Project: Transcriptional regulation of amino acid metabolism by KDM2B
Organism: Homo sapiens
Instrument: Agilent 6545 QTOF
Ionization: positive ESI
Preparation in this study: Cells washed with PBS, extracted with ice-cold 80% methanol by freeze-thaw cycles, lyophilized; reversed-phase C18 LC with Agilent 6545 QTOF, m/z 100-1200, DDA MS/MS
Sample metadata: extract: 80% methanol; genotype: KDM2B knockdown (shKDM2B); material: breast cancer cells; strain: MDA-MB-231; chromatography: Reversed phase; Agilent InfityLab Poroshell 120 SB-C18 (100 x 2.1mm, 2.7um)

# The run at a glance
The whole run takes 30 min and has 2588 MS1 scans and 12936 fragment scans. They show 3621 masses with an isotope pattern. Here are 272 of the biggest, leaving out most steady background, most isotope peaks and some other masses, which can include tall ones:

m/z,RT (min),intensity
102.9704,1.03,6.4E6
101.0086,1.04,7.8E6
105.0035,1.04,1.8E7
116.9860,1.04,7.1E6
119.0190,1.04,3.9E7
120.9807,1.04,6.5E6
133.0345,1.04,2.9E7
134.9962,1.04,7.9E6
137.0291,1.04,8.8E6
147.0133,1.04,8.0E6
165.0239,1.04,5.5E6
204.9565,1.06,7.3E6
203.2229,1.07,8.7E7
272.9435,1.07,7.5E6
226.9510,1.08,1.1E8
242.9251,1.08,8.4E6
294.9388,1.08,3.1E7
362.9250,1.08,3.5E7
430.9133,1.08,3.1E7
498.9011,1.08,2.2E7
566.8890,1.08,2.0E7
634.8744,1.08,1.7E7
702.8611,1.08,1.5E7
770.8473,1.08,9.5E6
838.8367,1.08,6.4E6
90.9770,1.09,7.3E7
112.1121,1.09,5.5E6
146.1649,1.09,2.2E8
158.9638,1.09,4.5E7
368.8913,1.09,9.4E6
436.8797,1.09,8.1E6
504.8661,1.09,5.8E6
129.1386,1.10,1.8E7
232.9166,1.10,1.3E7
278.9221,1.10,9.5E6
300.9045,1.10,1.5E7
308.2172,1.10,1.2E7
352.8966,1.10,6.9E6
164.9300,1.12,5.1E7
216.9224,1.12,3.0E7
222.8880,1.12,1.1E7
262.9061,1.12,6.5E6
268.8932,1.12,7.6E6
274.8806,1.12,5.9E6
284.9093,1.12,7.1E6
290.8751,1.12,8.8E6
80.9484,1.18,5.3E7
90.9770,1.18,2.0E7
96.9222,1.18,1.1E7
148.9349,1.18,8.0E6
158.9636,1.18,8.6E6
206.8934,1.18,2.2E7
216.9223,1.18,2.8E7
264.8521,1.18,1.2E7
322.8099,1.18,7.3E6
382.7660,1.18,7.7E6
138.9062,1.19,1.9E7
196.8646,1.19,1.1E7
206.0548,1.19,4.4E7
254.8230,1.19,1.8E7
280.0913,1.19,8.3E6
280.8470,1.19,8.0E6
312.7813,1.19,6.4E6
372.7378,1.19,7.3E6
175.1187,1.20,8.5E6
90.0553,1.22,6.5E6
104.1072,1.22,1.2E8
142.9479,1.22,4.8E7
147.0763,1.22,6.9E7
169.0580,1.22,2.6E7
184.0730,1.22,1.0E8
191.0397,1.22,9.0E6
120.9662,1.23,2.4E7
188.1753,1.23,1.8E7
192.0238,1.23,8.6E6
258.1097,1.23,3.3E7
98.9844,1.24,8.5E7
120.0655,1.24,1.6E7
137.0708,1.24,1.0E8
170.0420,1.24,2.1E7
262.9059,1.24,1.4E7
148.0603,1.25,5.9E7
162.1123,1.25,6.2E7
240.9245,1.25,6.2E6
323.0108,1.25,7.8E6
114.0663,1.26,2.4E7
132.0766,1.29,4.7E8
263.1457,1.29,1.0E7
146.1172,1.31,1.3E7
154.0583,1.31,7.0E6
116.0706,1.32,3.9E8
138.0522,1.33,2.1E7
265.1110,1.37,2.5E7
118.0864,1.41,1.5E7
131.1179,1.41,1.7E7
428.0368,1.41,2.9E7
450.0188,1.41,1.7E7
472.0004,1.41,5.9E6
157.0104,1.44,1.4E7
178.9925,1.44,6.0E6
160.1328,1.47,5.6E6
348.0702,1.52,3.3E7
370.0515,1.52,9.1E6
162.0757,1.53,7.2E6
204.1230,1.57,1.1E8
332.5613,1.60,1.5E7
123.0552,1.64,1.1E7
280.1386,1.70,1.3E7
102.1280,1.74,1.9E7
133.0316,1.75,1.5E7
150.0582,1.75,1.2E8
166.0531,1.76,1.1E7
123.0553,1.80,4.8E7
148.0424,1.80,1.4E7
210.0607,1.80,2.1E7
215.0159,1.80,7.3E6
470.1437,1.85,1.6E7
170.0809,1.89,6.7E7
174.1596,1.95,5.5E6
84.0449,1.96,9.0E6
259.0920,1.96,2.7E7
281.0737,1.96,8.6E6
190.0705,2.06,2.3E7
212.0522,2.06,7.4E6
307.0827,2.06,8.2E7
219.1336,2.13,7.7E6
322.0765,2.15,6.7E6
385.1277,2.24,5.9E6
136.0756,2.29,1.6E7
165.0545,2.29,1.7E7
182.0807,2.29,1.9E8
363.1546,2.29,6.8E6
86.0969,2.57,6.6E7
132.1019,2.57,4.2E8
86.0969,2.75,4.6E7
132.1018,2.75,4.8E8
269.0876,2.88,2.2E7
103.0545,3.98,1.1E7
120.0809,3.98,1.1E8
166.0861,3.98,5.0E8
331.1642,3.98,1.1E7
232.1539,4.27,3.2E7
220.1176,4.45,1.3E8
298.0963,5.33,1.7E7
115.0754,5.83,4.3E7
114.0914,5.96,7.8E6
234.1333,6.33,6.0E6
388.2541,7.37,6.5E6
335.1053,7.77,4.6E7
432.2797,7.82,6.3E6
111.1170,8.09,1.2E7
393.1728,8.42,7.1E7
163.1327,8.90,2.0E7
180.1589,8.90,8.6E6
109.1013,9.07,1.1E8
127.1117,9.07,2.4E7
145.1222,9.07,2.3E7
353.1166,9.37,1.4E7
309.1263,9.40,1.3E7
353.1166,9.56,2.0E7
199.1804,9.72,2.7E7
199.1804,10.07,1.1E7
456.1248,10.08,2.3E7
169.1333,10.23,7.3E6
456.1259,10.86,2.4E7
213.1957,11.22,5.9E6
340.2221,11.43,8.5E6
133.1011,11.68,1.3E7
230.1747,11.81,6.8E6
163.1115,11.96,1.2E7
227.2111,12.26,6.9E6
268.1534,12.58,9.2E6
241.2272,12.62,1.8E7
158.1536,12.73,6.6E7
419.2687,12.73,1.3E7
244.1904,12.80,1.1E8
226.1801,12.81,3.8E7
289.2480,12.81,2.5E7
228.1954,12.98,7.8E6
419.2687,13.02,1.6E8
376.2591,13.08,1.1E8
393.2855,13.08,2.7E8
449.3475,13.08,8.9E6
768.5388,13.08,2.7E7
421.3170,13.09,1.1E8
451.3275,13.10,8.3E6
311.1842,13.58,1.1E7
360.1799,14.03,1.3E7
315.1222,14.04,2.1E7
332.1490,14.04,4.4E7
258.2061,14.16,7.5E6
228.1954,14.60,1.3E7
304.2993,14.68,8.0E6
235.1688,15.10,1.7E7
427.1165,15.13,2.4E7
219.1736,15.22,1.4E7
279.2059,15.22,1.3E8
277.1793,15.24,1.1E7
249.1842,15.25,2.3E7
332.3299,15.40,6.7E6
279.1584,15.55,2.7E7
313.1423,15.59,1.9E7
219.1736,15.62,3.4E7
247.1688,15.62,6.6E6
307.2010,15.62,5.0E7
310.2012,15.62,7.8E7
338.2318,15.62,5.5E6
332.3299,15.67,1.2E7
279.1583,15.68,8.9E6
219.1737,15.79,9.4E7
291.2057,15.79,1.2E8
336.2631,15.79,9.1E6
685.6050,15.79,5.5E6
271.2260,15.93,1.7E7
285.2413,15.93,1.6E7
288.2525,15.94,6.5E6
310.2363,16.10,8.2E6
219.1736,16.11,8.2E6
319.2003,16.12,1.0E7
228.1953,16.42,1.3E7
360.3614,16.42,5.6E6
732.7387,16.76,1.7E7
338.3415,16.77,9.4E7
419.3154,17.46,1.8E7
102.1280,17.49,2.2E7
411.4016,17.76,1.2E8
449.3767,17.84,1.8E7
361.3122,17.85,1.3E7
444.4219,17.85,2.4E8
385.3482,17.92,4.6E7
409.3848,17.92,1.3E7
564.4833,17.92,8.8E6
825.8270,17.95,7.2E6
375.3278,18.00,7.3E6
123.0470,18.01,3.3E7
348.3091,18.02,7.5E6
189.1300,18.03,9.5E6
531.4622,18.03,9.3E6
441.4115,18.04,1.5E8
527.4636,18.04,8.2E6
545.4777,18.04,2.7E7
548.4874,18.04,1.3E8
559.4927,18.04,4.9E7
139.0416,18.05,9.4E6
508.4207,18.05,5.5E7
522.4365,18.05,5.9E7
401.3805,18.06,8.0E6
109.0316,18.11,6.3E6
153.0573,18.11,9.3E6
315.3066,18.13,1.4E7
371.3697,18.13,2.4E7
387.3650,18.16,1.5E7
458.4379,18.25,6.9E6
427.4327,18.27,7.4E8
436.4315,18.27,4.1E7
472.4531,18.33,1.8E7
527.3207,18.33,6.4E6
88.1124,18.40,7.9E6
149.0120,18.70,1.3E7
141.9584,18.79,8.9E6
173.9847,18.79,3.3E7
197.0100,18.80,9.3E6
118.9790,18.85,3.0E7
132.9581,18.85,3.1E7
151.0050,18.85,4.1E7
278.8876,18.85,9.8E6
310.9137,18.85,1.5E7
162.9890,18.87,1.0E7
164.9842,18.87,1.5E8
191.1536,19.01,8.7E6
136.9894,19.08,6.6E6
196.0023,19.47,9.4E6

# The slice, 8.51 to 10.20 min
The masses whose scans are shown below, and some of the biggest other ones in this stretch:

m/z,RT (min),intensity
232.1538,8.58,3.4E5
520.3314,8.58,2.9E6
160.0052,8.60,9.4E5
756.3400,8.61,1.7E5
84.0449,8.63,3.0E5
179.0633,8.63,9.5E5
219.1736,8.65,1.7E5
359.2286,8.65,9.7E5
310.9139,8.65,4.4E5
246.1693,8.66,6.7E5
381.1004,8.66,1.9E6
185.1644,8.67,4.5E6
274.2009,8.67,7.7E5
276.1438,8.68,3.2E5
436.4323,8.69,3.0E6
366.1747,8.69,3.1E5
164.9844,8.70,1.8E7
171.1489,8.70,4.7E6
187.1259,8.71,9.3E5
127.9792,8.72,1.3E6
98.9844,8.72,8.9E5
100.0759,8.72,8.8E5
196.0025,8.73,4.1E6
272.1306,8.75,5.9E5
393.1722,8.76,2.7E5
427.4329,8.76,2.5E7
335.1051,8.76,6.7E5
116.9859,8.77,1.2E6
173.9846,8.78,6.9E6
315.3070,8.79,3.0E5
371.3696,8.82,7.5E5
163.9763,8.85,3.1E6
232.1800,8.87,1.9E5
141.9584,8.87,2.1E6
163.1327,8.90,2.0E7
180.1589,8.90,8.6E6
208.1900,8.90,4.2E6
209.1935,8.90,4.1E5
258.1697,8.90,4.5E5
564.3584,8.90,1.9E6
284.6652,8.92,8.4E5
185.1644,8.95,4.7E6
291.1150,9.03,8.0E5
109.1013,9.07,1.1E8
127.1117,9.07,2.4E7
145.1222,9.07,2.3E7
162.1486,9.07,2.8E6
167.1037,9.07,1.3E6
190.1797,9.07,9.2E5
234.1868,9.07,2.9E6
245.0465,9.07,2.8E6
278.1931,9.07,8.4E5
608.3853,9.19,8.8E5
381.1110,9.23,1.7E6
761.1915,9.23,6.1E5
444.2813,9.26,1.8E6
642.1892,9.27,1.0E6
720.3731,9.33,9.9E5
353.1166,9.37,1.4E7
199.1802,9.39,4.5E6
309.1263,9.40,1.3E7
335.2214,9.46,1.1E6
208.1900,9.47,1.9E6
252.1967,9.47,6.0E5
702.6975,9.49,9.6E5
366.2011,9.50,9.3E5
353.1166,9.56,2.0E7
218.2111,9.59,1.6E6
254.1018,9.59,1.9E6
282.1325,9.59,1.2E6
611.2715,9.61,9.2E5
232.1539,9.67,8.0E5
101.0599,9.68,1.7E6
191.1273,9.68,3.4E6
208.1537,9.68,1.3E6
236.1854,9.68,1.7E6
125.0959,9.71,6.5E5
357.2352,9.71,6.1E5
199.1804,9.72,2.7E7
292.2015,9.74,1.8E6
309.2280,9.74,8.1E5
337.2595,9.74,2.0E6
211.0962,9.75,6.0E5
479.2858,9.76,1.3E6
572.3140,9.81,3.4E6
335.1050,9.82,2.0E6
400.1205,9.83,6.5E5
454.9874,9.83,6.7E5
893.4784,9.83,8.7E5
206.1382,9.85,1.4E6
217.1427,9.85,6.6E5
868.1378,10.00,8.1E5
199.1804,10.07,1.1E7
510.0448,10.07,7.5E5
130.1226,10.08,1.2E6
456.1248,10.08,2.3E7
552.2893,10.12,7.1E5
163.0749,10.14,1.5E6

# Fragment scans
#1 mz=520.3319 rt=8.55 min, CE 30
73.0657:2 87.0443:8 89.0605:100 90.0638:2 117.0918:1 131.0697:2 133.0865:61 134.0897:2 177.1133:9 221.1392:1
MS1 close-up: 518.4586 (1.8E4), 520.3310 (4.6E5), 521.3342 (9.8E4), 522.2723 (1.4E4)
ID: Putatively undecaethylene glycol (C22H46O12, [M+NH4]+): OCCOCCOCCOCCOCCOCCOCCOCCOCCOCCOCCO. Belongs to Organooxygen compounds.
Peak assignments: 73.0657 C4H9O+; 87.0443 C4H7O2+; 89.0605 C4H9O2+; 133.0865 C6H13O3+; 177.1133 C8H17O4+; 221.1392 C10H21O5+

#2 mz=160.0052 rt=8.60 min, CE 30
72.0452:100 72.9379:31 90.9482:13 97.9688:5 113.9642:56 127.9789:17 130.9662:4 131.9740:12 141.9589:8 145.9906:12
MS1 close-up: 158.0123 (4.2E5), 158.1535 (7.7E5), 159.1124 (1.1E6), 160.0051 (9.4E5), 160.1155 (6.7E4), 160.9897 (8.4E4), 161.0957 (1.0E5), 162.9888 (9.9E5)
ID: Reads as inorganic or metal-containing ion. (p = 0.80)

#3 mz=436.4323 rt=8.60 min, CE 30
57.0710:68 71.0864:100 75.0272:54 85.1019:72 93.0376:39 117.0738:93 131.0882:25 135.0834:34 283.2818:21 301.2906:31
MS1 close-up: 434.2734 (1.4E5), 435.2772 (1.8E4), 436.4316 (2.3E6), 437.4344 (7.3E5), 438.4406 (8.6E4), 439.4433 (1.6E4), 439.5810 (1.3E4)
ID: By mass alone: 85.1019 C6H13+, 71.0864 C5H11+.

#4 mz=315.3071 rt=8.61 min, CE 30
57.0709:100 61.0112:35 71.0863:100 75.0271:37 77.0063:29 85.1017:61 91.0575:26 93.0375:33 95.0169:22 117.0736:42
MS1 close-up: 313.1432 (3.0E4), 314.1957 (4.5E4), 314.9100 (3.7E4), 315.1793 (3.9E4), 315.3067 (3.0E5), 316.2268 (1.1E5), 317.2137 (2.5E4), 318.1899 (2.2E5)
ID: By mass alone: 85.1017 C6H13+, 71.0863 C5H11+.

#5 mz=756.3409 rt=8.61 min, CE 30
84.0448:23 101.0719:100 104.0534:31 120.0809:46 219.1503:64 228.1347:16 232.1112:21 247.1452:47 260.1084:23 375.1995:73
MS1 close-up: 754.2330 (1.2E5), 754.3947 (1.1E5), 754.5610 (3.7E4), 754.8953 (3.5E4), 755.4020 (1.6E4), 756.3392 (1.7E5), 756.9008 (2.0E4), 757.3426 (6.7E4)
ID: By mass alone: 120.0809 C8H10N+, 101.0719 C4H9N2O+, 84.0448 C4H6NO+. Commonly read as 120.0809 (phenylalanine immonium), 84.0448 (glutamate or glutamine fragment), though other structures fit.

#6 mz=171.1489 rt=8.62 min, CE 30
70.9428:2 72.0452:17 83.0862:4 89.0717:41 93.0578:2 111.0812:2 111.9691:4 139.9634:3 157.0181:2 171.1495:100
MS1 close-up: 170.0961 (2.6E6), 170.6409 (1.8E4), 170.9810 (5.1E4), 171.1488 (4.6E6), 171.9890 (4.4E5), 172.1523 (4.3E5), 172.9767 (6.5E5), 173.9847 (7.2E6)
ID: Tentatively 3-Cyclohexyl-1,1-dimethylurea, CN(C)C(=O)NC1CCCCC1 (C9H18N2O, [M+H]+). (p = 0.64).
Possible structures for C9H18N2O [M+H]+ (probability): 0.64 3-Cyclohexyl-1,1-dimethylurea, CN(C)C(=O)NC1CCCCC1; 0.36 something else
Peak assignments: 72.0452 C3H6NO+ (loss of C6H13N); 83.0862 C6H11+ (loss of C3H8N2O); 89.0717 C3H9N2O+ (loss of C6H10); 111.0812 C7H11O+ (loss of C2H8N2); 171.1495 C9H19N2O+ (precursor)

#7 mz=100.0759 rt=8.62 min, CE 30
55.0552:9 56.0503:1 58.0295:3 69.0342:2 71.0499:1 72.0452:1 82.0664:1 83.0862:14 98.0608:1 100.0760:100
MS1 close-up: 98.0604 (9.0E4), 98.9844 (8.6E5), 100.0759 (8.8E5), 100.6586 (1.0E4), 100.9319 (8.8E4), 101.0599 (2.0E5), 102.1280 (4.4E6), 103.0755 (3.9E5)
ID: Tentative composition C5H10NO+.

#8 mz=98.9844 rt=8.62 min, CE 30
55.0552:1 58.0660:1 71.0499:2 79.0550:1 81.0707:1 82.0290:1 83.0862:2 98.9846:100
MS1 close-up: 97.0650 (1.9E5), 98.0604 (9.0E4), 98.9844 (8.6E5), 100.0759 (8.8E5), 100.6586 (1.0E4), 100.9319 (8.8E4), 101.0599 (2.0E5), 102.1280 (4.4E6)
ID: Tentative composition C2H4KO2+. Possibly formed in the source.

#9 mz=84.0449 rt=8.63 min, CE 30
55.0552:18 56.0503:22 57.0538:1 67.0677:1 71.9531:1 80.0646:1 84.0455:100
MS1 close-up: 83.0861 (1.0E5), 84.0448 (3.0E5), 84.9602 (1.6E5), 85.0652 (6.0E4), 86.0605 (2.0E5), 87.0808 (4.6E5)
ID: Precursor loses CO to 56.0503. By mass alone: 56.0503 C3H6N+.

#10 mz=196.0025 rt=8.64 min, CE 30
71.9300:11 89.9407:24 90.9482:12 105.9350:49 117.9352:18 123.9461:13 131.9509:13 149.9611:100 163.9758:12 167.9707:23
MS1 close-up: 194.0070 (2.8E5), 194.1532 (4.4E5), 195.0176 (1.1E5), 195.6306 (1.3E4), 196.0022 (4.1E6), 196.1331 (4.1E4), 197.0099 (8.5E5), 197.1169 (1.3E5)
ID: Reads as inorganic or metal-containing ion. (p = 0.80)

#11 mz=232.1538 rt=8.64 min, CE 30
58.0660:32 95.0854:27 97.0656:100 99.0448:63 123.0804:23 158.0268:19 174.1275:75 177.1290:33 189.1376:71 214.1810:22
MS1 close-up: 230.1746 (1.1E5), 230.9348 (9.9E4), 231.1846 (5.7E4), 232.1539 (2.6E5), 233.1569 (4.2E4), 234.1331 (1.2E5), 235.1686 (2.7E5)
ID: Ion formula C11H22NO4+; adduct and structure open. (p = 0.97).
Peak assignments: 95.0854 C7H11+; 97.0656 C6H9O+; 99.0448 C5H7O2+; 123.0804 C8H11O+

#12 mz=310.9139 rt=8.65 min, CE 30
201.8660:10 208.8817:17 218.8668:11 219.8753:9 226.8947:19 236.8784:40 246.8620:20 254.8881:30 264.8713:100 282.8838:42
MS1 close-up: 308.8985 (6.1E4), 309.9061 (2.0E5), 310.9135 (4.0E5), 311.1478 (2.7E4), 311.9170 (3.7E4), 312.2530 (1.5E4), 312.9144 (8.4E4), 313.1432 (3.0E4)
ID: Reads as inorganic or metal-containing ion. (p = 0.80)

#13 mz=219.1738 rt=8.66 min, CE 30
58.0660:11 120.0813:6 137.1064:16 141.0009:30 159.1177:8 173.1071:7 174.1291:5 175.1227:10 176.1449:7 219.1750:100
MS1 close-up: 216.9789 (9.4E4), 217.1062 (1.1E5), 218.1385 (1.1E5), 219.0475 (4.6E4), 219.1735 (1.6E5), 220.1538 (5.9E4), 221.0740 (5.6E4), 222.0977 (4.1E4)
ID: By mass alone: 174.1291 C12H16N+, 159.1177 C12H15+.

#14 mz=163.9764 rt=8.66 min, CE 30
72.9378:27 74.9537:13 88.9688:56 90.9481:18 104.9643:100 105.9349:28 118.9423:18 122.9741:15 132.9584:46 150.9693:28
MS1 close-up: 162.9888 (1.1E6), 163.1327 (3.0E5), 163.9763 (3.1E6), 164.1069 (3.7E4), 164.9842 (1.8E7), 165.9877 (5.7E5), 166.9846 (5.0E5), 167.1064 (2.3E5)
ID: Reads as inorganic or metal-containing ion. (p = 0.80)

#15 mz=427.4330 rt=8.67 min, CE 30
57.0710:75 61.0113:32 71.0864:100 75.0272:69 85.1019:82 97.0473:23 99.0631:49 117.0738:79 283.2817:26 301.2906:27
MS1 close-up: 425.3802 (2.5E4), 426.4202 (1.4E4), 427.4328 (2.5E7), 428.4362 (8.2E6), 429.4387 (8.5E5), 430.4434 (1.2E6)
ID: By mass alone: 85.1019 C6H13+, 71.0864 C5H11+.

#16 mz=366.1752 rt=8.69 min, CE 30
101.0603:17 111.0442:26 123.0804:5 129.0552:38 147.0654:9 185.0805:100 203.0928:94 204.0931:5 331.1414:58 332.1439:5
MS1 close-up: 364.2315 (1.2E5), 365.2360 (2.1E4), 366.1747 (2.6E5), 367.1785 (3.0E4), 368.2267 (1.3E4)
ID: Ion C15H28NO9+, likely [M+NH4]+ of C15H24O9; structure open. (p = 1.00).
Possible structures for C15H24O9 [M+NH4]+ (probability): 0.30 O=C(O)CCCCC(=O)OCC(CO)OC(=O)CCCCC(=O)O; 0.10 O=C(O)CCCCC(=O)OCC(O)COC(=O)CCCCC(=O)O (in silico); 0.60 something else
Peak assignments: 101.0603 C5H9O2+; 111.0442 C6H7O2+; 123.0804 C8H11O+; 129.0552 C6H9O3+; 147.0654 C6H11O4+; 185.0805 C9H13O4+; 203.0928 C9H15O5+

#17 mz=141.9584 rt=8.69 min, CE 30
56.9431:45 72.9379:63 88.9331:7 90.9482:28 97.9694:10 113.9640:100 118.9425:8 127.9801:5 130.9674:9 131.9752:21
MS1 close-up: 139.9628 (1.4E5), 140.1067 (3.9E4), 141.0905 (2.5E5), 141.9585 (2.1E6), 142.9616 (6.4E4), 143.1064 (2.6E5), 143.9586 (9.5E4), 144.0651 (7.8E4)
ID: Reads as inorganic or metal-containing ion. (p = 0.80)

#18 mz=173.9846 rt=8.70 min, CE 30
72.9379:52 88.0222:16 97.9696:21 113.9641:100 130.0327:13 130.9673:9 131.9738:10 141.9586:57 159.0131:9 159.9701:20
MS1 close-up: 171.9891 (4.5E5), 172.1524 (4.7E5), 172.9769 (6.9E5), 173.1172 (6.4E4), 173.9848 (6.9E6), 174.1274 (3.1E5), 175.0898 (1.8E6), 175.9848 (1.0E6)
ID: Reads as inorganic or metal-containing ion. (p = 0.80)

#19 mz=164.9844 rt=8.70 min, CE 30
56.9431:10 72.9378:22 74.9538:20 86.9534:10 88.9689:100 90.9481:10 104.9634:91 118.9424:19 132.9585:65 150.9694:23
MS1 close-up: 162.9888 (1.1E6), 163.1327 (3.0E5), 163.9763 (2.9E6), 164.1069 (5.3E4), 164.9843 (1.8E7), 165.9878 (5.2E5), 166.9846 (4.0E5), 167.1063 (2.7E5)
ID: Reads as inorganic or metal-containing ion. (p = 0.80)

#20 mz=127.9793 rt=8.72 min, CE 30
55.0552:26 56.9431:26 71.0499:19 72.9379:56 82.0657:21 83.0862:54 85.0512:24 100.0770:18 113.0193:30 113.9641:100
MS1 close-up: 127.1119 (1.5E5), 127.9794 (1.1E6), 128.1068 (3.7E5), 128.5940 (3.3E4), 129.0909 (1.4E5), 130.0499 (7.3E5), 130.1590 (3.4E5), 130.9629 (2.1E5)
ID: Reads as inorganic or metal-containing ion. (p = 0.80)

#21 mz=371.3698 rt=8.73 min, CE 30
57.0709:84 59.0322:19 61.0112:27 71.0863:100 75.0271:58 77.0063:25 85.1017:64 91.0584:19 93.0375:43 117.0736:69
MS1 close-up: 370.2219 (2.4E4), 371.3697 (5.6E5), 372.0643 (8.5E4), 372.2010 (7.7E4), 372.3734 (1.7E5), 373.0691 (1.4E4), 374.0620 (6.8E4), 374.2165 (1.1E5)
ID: By mass alone: 85.1017 C6H13+, 71.0863 C5H11+.

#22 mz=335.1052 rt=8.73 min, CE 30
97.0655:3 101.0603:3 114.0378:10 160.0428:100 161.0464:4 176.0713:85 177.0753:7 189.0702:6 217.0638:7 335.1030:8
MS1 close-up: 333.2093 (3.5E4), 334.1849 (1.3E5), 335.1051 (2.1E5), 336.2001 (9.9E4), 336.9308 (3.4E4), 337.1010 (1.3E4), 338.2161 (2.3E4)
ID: Level 2: Penicillin G | C16H18N2O4S | [M+H]+ | CC1(C)SC2C(NC(=O)Cc3ccccc3)C(=O)N2C1C(=O)O. Compound class: Organic acids and derivatives > Carboxylic acids and derivatives.
Peak assignments: 114.0378 C5H8NS+; 160.0428 C6H10NO2S+; 176.0713 C10H10NO2+

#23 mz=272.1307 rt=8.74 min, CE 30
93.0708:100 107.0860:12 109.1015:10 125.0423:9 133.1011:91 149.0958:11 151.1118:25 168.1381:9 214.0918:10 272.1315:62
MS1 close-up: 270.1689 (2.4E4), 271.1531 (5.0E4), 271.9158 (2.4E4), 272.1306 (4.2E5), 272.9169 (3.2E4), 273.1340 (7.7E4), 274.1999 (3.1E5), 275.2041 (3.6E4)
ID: Tentative composition C13H22NO3S+. (p = 0.78).
Peak assignments: 93.0708 C7H9+; 107.0860 C8H11+; 109.1015 C8H13+; 125.0423 C7H9S+; 133.1011 C10H13+; 149.0958 C10H13O+; 151.1118 C10H15O+; 168.1381 C10H18NO+; 272.1315 C13H22NO3S+ (precursor)

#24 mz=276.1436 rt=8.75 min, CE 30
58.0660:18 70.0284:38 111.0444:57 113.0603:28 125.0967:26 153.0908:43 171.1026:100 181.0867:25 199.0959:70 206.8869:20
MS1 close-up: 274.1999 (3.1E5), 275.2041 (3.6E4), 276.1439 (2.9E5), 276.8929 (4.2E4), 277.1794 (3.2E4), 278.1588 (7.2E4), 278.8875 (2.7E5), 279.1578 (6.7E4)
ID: Ion formula C12H22NO6+; adduct and structure open. (p = 1.00).
Peak assignments: 111.0444 C6H7O2+; 113.0603 C6H9O2+; 125.0967 C8H13O+; 153.0908 C9H13O2+; 171.1026 C9H15O3+; 181.0867 C10H13O3+

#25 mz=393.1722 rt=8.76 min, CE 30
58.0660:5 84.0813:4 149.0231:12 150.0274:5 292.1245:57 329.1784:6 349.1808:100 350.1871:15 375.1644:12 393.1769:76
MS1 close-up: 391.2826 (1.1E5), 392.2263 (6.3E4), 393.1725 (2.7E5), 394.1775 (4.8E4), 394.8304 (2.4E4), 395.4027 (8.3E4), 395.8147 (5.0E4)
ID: Tentatively Sparfloxacin, CC1CN(c2c(F)c(N)c3c(=O)c(C(=O)O)cn(C4CC4)c3c2F)CC(C)N1 (C19H22F2N4O3, [M+H]+).

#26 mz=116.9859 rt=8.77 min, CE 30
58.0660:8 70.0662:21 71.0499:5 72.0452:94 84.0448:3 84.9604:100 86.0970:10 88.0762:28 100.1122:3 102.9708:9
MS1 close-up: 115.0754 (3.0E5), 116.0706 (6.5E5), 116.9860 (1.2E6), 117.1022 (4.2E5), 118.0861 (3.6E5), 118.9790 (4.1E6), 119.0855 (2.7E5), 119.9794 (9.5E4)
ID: Precursor loses CH4O to 84.9604.

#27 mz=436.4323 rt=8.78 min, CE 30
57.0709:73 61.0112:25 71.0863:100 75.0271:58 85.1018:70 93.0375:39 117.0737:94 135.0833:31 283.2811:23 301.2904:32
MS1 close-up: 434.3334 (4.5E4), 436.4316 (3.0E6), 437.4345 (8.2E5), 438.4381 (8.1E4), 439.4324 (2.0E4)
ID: By mass alone: 85.1018 C6H13+, 71.0863 C5H11+.

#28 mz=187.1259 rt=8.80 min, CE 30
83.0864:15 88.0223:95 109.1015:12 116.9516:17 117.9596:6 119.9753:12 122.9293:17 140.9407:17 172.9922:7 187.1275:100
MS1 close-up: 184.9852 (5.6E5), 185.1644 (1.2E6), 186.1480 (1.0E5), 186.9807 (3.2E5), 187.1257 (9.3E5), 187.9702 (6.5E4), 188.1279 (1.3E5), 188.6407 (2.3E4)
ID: Tentatively 3-cyclohexyl-1,1-dimethylthiourea, CN(C)C(=S)NC1CCCCC1 (C9H18N2S, [M+H]+). (p = 0.60).
Possible structures for C9H18N2S [M+H]+ (probability): 0.60 3-cyclohexyl-1,1-dimethylthiourea, CN(C)C(=S)NC1CCCCC1; 0.40 something else
Peak assignments: 83.0864 C6H11+; 88.0223 C3H6NS+ (loss of C6H13N); 109.1015 C8H13+ (loss of CH6N2S); 187.1275 C9H19N2S+ (precursor)

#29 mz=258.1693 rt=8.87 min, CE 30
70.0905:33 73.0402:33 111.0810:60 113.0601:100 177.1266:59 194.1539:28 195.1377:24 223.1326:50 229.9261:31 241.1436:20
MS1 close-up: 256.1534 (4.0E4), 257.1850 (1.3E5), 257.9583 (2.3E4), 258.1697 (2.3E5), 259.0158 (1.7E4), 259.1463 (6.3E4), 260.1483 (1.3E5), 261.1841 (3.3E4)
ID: Ion formula C13H24NO4+; adduct and structure open. (p = 0.93).
Peak assignments: 111.0810 C7H11O+; 113.0601 C6H9O2+; 194.1539 C12H20NO+ (loss of CH2O2 + H2O); 195.1377 C12H19O2+ (loss of CH5NO2); 241.1436 C13H21O4+ (loss of NH3)

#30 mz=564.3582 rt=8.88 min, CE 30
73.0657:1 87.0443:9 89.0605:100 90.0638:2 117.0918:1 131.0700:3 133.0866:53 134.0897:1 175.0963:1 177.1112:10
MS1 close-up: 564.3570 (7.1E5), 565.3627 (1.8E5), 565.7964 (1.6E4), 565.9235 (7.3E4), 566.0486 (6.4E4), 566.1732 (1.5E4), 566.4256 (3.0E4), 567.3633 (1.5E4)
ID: Formula C24H50O13, ion [M+NH4]+. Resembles dodecaethylene glycol (OCCOCCOCCOCCOCCOCCOCCOCCOCCOCCOCCOCCO) but not peak for peak; possibly an isomer.
Peak assignments: 73.0657 C4H9O+; 87.0443 C4H7O2+; 89.0605 C4H9O2+; 117.0918 C6H13O2+; 131.0700 C6H11O3+; 133.0866 C6H13O3+; 175.0963 C8H15O4+

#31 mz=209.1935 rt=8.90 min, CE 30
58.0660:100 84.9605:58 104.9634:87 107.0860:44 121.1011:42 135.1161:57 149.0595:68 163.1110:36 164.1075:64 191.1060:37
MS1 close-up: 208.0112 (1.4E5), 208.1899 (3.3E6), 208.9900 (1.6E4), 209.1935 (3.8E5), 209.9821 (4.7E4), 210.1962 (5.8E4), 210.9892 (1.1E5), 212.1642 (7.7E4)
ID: No confident match or formula.

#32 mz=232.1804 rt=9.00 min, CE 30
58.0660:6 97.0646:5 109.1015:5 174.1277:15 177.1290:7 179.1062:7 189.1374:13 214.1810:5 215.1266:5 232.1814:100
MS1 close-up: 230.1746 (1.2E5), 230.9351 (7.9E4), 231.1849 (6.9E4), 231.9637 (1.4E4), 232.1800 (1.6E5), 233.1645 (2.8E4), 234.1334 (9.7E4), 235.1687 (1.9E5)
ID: Tentative composition C14H22N3+. This spectrum alone may not be enough to confirm it.

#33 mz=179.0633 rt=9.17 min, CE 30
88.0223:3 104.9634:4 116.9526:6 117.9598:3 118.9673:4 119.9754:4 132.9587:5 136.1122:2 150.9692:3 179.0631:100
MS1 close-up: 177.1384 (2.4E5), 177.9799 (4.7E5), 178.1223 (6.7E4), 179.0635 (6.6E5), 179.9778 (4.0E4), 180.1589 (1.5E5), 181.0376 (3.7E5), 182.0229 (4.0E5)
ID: Reads as inorganic or metal-containing ion. This scan alone may not settle the call. (p = 0.78)

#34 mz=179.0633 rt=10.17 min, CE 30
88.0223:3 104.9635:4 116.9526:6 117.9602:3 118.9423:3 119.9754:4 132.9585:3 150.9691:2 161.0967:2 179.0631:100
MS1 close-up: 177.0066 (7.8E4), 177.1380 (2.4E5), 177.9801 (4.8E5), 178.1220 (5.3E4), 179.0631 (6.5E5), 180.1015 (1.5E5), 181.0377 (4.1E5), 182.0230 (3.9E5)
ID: Reads as inorganic or metal-containing ion. This scan alone may not settle the call. (p = 0.78)

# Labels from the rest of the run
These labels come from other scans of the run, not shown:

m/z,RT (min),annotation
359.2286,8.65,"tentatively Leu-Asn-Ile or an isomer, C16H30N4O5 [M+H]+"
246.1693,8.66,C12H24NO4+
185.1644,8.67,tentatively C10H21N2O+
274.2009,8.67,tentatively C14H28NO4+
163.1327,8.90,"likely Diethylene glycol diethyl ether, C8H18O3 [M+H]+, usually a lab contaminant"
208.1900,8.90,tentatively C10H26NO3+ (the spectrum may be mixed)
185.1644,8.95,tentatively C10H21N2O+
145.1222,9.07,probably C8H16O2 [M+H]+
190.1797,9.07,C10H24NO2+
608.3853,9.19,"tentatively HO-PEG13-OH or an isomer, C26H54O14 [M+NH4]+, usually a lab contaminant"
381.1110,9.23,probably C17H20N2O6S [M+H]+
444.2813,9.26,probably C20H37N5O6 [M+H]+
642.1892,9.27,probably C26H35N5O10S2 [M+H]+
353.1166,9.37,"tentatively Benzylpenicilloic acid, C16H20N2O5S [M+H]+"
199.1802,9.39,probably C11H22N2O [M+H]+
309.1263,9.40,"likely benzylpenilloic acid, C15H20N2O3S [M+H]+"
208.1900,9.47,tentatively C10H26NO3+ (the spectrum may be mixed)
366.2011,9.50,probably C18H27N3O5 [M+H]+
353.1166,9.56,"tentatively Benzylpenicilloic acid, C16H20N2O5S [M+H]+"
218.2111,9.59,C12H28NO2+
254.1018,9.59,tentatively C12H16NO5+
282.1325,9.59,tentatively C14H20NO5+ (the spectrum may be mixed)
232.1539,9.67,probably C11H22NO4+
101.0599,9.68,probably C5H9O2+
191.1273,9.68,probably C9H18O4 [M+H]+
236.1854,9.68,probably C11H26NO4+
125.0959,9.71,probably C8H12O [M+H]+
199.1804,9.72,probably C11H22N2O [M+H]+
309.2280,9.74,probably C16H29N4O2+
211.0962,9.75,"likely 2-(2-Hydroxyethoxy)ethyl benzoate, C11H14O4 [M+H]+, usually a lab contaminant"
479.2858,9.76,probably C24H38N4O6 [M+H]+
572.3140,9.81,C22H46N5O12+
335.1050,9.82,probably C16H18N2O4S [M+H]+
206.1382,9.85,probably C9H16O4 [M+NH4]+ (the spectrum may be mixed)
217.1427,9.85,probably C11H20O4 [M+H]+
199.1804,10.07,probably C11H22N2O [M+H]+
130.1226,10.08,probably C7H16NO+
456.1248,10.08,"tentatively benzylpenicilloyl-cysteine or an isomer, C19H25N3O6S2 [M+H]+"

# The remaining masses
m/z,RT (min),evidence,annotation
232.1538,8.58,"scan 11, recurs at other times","C11H22NO4+ (perhaps background, or a peak's tail)"
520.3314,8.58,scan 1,"putatively undecaethylene glycol, C22H46O12 [M+NH4]+, usually a lab contaminant"
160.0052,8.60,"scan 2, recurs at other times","probably an inorganic or metal-containing ion (perhaps background, or a peak's tail)"
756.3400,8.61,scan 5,unknown
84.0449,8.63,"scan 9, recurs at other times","unknown (perhaps background, or a peak's tail)"
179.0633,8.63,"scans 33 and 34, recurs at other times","probably an inorganic or metal-containing ion (perhaps background, or a peak's tail)"
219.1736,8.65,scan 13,unknown
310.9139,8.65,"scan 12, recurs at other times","probably an inorganic or metal-containing ion (perhaps background, or a peak's tail)"
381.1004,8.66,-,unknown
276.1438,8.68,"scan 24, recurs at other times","C12H22NO6+ (perhaps background, or a peak's tail)"
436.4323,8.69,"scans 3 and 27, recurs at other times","unknown (perhaps background, or a peak's tail)"
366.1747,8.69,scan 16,probably C15H24O9 [M+NH4]+
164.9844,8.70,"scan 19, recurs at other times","probably an inorganic or metal-containing ion (perhaps background, or a peak's tail)"
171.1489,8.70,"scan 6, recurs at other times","tentatively 3-Cyclohexyl-1,1-dimethylurea, C9H18N2O [M+H]+ (perhaps background, or a peak's tail)"
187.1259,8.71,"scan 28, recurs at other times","tentatively 3-cyclohexyl-1,1-dimethylthiourea, C9H18N2S [M+H]+ (perhaps background, or a peak's tail)"
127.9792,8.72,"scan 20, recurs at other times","probably an inorganic or metal-containing ion (perhaps background, or a peak's tail)"
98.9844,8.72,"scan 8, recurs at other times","tentatively C2H4KO2+ (perhaps background, or a peak's tail)"
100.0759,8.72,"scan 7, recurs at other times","tentatively C5H10NO+ (perhaps background, or a peak's tail)"
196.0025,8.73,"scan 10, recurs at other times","probably an inorganic or metal-containing ion (perhaps background, or a peak's tail)"
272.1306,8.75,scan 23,tentatively C13H22NO3S+
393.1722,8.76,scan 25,"tentatively Sparfloxacin, C19H22F2N4O3 [M+H]+"
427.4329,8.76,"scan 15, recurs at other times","unknown (perhaps background, or a peak's tail)"
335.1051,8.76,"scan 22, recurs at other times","putatively Penicillin G, C16H18N2O4S [M+H]+ (perhaps background, or a peak's tail)"
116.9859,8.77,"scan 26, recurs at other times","unknown (perhaps background, or a peak's tail)"
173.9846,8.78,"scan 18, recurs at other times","probably an inorganic or metal-containing ion (perhaps background, or a peak's tail)"
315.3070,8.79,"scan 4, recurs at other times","unknown (perhaps background, or a peak's tail)"
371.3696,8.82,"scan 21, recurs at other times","unknown (perhaps background, or a peak's tail)"
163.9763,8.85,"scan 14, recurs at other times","probably an inorganic or metal-containing ion (perhaps background, or a peak's tail)"
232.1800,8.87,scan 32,tentatively C14H22N3+
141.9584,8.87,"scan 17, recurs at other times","probably an inorganic or metal-containing ion (perhaps background, or a peak's tail)"
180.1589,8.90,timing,"probably [M+NH4]+ of the molecule that gives 163.1327 (likely Diethylene glycol diethyl ether), usually a lab contaminant"
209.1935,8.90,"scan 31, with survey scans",probably an isotope peak of 208.1900
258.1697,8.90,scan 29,C13H24NO4+
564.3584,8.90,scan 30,"tentatively dodecaethylene glycol or an isomer, C24H50O13 [M+NH4]+, usually a lab contaminant"
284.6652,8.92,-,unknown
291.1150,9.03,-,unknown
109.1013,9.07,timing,probably [M+H-2H2O]+ of the molecule that gives 145.1222 (C8H16O2)
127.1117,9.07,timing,probably [M+H-H2O]+ of the molecule that gives 145.1222 (C8H16O2)
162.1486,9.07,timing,probably [M+NH4]+ of the molecule that gives 145.1222 (C8H16O2)
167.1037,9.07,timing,probably [M+Na]+ of the molecule that gives 145.1222 (C8H16O2)
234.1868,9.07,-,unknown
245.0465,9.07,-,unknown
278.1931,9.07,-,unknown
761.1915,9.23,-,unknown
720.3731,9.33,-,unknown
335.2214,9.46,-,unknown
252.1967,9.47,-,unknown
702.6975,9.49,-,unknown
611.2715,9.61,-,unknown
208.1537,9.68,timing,probably [M+NH4]+ of the molecule that gives 191.1273 (C9H18O4)
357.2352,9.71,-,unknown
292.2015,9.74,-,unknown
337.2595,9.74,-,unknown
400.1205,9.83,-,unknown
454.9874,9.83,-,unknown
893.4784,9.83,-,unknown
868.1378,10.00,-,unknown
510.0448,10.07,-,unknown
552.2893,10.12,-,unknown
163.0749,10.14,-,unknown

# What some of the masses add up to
- At 8.90 min, 2 masses probably come from one molecule, likely Diethylene glycol diethyl ether (C8H18O3), usually a lab contaminant: 163.1327 [M+H]+ and 180.1589 [M+NH4]+.
- At 9.07 min, 5 masses probably come from one molecule, C8H16O2: 145.1222 [M+H]+, 167.1037 [M+Na]+, 162.1486 [M+NH4]+, 127.1117 [M+H-H2O]+ and 109.1013 [M+H-2H2O]+.
- At 9.68 min, 2 masses probably come from one molecule, C9H18O4: 191.1273 [M+H]+ and 208.1537 [M+NH4]+.